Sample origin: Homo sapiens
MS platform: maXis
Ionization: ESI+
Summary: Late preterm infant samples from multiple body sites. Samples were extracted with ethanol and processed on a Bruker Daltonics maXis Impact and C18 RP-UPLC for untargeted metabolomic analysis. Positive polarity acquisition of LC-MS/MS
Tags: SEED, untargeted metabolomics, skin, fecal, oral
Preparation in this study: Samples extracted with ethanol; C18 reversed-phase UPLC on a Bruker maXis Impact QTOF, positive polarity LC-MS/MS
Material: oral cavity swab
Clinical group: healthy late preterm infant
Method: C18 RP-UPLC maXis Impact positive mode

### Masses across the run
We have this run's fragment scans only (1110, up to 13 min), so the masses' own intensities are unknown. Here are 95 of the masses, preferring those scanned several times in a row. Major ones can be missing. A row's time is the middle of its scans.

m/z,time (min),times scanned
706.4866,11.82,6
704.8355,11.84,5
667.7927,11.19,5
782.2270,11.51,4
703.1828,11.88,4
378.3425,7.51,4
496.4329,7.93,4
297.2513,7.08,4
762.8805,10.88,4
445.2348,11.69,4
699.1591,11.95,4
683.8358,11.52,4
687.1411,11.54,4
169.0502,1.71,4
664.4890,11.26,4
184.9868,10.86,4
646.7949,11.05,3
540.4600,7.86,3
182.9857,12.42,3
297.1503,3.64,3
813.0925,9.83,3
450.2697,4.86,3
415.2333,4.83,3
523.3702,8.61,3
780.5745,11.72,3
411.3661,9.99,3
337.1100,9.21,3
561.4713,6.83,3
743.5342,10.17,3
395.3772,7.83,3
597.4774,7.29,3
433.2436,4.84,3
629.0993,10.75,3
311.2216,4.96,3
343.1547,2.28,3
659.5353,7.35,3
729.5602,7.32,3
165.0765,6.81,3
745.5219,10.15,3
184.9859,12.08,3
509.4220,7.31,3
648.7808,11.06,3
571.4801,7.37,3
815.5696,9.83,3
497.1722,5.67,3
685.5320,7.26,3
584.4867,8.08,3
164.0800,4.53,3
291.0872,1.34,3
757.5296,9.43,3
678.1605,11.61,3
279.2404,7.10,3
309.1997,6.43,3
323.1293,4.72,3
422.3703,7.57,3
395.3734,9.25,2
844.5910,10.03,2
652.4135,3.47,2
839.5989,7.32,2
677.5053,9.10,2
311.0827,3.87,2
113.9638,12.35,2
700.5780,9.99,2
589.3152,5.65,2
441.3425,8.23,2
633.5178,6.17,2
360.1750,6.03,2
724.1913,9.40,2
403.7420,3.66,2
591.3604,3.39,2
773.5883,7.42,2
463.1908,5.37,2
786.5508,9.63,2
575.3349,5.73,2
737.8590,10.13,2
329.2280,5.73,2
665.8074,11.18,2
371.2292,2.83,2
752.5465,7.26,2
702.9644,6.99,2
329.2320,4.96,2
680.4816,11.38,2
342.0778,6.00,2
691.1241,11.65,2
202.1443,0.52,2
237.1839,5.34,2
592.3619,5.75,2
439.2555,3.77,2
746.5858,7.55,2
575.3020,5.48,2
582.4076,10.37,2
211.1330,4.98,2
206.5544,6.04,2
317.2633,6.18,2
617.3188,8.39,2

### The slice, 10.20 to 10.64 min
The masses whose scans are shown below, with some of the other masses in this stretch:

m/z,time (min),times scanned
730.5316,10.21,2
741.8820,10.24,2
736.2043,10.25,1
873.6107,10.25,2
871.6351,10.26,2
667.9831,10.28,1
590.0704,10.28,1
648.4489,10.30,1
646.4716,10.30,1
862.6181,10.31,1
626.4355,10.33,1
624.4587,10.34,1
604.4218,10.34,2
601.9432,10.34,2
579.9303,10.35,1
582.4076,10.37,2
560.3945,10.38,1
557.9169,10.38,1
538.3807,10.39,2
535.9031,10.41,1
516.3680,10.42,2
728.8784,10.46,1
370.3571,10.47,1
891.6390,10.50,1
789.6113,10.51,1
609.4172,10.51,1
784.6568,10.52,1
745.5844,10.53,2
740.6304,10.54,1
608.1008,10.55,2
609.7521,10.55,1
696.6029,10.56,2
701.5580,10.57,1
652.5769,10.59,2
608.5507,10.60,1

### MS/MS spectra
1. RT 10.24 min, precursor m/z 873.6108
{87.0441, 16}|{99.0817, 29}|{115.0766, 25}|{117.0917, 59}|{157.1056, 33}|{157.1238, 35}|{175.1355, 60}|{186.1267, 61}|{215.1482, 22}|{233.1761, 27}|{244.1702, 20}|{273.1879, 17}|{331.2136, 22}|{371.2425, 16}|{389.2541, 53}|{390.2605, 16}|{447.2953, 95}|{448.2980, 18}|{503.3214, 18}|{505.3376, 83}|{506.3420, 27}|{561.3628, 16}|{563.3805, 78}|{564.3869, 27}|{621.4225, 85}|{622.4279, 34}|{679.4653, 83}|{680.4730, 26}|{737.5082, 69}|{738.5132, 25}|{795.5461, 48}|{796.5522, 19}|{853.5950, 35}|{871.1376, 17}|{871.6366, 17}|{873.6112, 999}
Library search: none. No formula scored well. Small ions: 117.0917 C6H13O2+, 87.0441 C4H7O2+.

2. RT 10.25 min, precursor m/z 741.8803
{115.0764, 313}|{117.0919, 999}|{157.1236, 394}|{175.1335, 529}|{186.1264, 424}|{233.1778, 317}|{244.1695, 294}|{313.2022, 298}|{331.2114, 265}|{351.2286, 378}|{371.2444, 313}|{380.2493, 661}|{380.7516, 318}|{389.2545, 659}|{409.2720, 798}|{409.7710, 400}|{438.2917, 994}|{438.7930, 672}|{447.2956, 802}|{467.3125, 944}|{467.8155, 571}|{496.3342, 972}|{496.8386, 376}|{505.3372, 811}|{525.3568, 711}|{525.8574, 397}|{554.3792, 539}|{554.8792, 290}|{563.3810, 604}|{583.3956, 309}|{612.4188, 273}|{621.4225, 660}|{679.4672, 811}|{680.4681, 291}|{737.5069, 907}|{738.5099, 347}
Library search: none. No formula scored well. Small ions: 117.0919 C6H13O2+, 115.0764 C6H11O2+.

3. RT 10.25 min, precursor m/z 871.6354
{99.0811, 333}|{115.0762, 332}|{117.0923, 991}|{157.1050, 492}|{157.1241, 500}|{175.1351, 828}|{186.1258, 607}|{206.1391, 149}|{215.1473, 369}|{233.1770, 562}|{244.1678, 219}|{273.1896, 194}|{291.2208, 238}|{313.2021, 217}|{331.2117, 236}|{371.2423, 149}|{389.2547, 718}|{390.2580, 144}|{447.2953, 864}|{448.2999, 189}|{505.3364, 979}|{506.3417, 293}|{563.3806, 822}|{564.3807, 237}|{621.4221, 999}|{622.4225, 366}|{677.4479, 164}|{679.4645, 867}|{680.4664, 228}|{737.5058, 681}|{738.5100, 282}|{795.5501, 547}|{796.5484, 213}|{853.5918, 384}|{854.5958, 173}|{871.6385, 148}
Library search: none. No formula scored well. Small ions: 115.0762 C6H11O2+, 99.0811 C6H11O+.

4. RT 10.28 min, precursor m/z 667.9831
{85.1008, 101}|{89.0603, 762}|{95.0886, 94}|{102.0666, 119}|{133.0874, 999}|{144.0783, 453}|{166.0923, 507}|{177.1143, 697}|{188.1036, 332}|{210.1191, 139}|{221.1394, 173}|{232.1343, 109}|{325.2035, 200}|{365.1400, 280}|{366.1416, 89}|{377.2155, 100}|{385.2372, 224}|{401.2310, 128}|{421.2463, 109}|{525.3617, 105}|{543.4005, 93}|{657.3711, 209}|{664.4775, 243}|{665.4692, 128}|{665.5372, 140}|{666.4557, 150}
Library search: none. No formula scored well. Small ions: 89.0603 C4H9O2+, 85.1008 C6H13+. Possible markers: 89.0603 (polyethylene glycol unit).

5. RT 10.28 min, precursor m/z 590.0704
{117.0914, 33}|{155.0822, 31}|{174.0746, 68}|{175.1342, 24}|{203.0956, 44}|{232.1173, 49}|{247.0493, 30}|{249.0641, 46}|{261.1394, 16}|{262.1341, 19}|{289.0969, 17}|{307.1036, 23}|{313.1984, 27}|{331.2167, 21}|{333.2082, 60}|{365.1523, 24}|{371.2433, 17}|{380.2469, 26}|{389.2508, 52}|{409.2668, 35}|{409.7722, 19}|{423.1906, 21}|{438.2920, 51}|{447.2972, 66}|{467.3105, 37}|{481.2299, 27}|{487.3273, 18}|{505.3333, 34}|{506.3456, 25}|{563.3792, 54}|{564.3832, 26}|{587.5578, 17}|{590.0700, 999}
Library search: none. No formula scored well. Small ions: 155.0822 C7H11N2O2+, 117.0914 C6H13O2+.

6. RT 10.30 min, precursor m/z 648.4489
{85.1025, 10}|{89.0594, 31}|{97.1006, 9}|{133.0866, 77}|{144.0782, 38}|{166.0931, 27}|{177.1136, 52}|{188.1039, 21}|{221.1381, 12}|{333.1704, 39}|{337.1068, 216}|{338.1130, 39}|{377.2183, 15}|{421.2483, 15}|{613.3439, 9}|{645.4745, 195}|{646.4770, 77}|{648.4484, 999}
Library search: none. No formula scored well. Small ions: 133.0866 C6H13O3+, 89.0594 C4H9O2+. Possible markers: 133.0866 (polyethylene glycol unit).

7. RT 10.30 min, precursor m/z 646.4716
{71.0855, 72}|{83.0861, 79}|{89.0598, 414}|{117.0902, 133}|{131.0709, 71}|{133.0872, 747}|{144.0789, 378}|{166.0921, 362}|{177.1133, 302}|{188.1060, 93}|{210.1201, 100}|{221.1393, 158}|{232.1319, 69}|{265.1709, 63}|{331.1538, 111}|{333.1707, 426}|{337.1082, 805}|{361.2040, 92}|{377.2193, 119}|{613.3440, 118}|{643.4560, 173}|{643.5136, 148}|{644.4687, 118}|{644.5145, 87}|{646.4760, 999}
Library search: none. No formula scored well. Small ions: 131.0709 C6H11O3+, 89.0598 C4H9O2+, 83.0861 C6H11+, 71.0855 C5H11+. Possible markers: 89.0598 (polyethylene glycol unit).

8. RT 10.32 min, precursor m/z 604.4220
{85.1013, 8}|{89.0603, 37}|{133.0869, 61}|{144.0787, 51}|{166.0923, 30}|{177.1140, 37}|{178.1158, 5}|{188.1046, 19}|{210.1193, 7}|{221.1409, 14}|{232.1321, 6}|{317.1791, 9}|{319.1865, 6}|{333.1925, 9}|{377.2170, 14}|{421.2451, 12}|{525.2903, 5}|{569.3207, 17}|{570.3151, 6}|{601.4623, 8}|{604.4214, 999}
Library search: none. No formula scored well. Small ions: 133.0869 C6H13O3+, 89.0603 C4H9O2+, 85.1013 C6H13+. Possible markers: 133.0869 (polyethylene glycol unit), 89.0603 (polyethylene glycol unit).

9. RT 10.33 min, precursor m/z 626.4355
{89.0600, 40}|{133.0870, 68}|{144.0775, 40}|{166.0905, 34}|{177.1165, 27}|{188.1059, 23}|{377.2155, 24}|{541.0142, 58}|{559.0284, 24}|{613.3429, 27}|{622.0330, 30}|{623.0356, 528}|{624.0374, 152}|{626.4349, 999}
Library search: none. No formula scored well. Small ions: 133.0870 C6H13O3+, 89.0600 C4H9O2+.

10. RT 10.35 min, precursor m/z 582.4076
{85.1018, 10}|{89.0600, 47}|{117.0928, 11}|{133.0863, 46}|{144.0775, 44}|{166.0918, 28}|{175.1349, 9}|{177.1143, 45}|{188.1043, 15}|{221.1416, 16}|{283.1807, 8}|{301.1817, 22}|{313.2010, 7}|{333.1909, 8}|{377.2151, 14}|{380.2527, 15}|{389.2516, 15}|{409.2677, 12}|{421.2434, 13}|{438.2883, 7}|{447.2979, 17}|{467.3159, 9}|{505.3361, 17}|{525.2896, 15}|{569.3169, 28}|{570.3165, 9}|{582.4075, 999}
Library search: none. No formula scored well. Small ions: 133.0863 C6H13O3+, 89.0600 C4H9O2+, 85.1018 C6H13+. Possible markers: 133.0863 (polyethylene glycol unit), 89.0600 (polyethylene glycol unit).

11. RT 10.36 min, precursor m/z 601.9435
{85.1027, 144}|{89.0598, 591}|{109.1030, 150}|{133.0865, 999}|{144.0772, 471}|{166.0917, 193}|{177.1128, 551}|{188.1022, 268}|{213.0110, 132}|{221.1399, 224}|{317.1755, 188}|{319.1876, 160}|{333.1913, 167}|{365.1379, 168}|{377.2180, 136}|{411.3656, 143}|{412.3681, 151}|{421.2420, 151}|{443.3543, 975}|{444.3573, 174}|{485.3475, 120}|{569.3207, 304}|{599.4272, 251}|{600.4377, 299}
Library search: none. No formula scored well. Small ions: 144.0772 C5H10N3O2+, 133.0865 C6H13O3+, 89.0598 C4H9O2+. Possible markers: 133.0865 (polyethylene glycol unit), 89.0598 (polyethylene glycol unit).

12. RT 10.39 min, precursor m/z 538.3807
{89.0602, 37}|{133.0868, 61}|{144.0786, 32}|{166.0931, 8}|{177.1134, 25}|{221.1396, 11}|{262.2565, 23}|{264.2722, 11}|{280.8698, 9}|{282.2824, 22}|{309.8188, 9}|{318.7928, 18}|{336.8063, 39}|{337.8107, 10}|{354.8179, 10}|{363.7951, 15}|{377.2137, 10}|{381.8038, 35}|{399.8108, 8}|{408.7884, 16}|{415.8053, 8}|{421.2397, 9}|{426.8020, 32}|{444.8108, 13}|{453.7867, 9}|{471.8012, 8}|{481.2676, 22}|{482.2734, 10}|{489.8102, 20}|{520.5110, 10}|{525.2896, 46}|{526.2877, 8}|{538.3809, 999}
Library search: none. No formula scored well. Small ions: 133.0868 C6H13O3+, 89.0602 C4H9O2+. Possible markers: 133.0868 (polyethylene glycol unit), 89.0602 (polyethylene glycol unit).

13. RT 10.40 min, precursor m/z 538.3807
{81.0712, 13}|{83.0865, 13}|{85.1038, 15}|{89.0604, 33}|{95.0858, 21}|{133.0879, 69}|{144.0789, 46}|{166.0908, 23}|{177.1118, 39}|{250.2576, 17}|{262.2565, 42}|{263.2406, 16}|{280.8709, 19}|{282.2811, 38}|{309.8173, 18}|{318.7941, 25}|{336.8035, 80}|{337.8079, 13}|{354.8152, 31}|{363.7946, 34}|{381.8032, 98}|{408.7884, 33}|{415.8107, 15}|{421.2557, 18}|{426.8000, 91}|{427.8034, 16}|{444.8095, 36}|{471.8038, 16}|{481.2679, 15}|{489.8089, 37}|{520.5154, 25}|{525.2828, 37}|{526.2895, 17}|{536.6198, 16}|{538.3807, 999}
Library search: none. No formula scored well. Small ions: 95.0858 C7H11+, 89.0604 C4H9O2+, 83.0865 C6H11+. Possible markers: 89.0604 (polyethylene glycol unit).

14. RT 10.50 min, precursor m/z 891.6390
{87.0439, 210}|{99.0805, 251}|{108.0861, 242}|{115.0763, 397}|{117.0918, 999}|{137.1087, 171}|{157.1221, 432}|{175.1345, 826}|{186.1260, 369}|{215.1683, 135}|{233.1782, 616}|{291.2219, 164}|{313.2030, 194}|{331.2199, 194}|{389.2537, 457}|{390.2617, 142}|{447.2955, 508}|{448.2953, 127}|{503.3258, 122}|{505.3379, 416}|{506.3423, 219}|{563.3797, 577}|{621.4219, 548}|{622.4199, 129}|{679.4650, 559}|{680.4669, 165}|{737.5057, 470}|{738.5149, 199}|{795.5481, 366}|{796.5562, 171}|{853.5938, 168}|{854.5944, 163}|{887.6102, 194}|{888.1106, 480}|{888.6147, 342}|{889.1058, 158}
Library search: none. No formula scored well. Small ions: 117.0918 C6H13O2+, 115.0763 C6H11O2+, 87.0439 C4H7O2+.

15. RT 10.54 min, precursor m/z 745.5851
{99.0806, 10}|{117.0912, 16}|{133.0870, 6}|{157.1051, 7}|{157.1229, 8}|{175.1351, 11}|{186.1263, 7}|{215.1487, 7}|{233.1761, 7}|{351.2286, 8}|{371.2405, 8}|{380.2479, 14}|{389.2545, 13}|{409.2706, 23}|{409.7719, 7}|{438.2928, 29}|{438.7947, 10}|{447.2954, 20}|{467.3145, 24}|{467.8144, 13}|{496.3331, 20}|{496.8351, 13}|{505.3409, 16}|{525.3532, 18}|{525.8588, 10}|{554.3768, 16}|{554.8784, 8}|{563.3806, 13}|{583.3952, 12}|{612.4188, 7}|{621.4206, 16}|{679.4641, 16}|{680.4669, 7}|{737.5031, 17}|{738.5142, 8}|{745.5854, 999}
Tentative composition C40H82NaO10+. This ion alone may not settle the call.

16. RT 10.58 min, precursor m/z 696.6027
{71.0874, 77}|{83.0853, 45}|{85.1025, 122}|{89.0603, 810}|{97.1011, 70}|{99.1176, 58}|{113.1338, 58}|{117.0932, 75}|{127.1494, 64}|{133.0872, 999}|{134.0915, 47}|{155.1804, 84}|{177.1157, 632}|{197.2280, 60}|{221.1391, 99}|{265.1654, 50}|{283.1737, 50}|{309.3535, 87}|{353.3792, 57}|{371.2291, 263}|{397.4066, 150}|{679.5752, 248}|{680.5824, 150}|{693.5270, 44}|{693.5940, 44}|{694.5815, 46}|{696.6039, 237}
Tentative composition C38H82NO9+. Confidence 0.90. Likely class: Organooxygen compounds.
Fragment ions:
- 83.0853 = C6H11+
- 97.1011 = C7H13+
- 99.1176 = C7H15+
- 113.1338 = C8H17+
- 127.1494 = C9H19+
- 155.1804 = C11H23+
- 177.1157 = C11H15NO+•
- 265.1654 = C12H25O6+
- 309.3535 = C22H45+
- 353.3792 = C24H49O+
- 371.2291 = C16H35O9+
- 679.5752 = C38H79O9+ loss of NH3
- 696.6039 = C38H82NO9+ (precursor)

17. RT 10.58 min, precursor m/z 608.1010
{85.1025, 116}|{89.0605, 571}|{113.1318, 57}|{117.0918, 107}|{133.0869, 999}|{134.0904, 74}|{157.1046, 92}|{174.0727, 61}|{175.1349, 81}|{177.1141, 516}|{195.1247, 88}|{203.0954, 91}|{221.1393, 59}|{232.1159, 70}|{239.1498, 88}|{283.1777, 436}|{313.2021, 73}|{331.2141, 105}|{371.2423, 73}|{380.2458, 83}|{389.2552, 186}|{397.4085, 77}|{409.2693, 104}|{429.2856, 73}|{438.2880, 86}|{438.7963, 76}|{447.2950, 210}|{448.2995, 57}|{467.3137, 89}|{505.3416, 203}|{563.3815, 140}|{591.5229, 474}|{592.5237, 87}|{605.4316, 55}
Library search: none. No formula scored well. Small ions: 133.0869 C6H13O3+, 117.0918 C6H13O2+, 89.0605 C4H9O2+. Possible markers: 133.0869 (polyethylene glycol unit), 89.0605 (polyethylene glycol unit).

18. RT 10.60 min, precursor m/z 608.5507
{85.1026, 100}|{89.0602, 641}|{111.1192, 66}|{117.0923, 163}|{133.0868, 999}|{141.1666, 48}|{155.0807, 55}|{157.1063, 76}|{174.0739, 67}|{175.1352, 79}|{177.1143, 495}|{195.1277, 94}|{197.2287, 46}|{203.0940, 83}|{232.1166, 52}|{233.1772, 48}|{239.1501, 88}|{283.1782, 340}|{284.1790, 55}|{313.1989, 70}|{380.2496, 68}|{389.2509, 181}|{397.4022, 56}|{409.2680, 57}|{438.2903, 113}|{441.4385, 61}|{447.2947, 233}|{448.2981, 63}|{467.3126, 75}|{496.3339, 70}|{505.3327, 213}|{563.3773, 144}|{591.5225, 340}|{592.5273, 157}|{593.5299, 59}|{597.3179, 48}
Tentative composition C34H74NO7+. Confidence 0.56.
Fragment ions:
- 117.0923 = C6H13O2+
- 239.1501 = C10H23O6+
- 591.5225 = C34H71O7+ loss of NH3
Chance of each structure for C34H70O7 [M+NH4]+:
- CCCCCCCCCCCCCCCCCCCCCCOCCOCCOCCOCCOCCOCCO (in silico), p=15%
- something else, p=85%

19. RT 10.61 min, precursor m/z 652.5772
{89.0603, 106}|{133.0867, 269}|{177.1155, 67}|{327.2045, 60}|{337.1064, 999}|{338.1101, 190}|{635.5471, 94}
C36H78NO8+; most likely C36H74O8 as [M+NH4]+. No structure assigned.

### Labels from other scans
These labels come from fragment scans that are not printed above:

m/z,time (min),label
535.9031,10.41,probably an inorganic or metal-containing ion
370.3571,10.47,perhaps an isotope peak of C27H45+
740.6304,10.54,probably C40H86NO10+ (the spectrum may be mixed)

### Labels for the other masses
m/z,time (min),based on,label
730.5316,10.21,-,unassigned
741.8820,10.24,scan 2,unassigned
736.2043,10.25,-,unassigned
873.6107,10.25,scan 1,unassigned
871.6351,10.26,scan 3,unassigned
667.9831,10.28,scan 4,unassigned
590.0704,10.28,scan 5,unassigned
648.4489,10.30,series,"likely a PEG-type polymer or detergent, in a series with steps of C2H4O"
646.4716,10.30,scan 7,unassigned
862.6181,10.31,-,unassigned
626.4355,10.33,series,"likely a PEG-type polymer or detergent, in a series with steps of C2H4O"
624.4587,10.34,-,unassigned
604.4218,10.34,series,"likely a PEG-type polymer or detergent, in a series with steps of C2H4O"
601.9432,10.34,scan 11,unassigned
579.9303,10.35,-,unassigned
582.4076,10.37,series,"likely a PEG-type polymer or detergent, in a series with steps of C2H4O"
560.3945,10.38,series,"likely a PEG-type polymer or detergent, in a series with steps of C2H4O"
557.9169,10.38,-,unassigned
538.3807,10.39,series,"likely a PEG-type polymer or detergent, in a series with steps of C2H4O"
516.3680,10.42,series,"likely a PEG-type polymer or detergent, in a series with steps of C2H4O"
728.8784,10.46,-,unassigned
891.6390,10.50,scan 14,unassigned
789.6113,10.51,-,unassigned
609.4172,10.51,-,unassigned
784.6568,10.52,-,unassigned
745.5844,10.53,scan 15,tentatively C40H82NaO10+
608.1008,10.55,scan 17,unassigned
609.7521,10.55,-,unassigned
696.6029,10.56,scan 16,tentatively C38H82NO9+
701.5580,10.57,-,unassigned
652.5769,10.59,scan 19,probably C36H74O8 [M+NH4]+
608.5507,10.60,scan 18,tentatively C34H74NO7+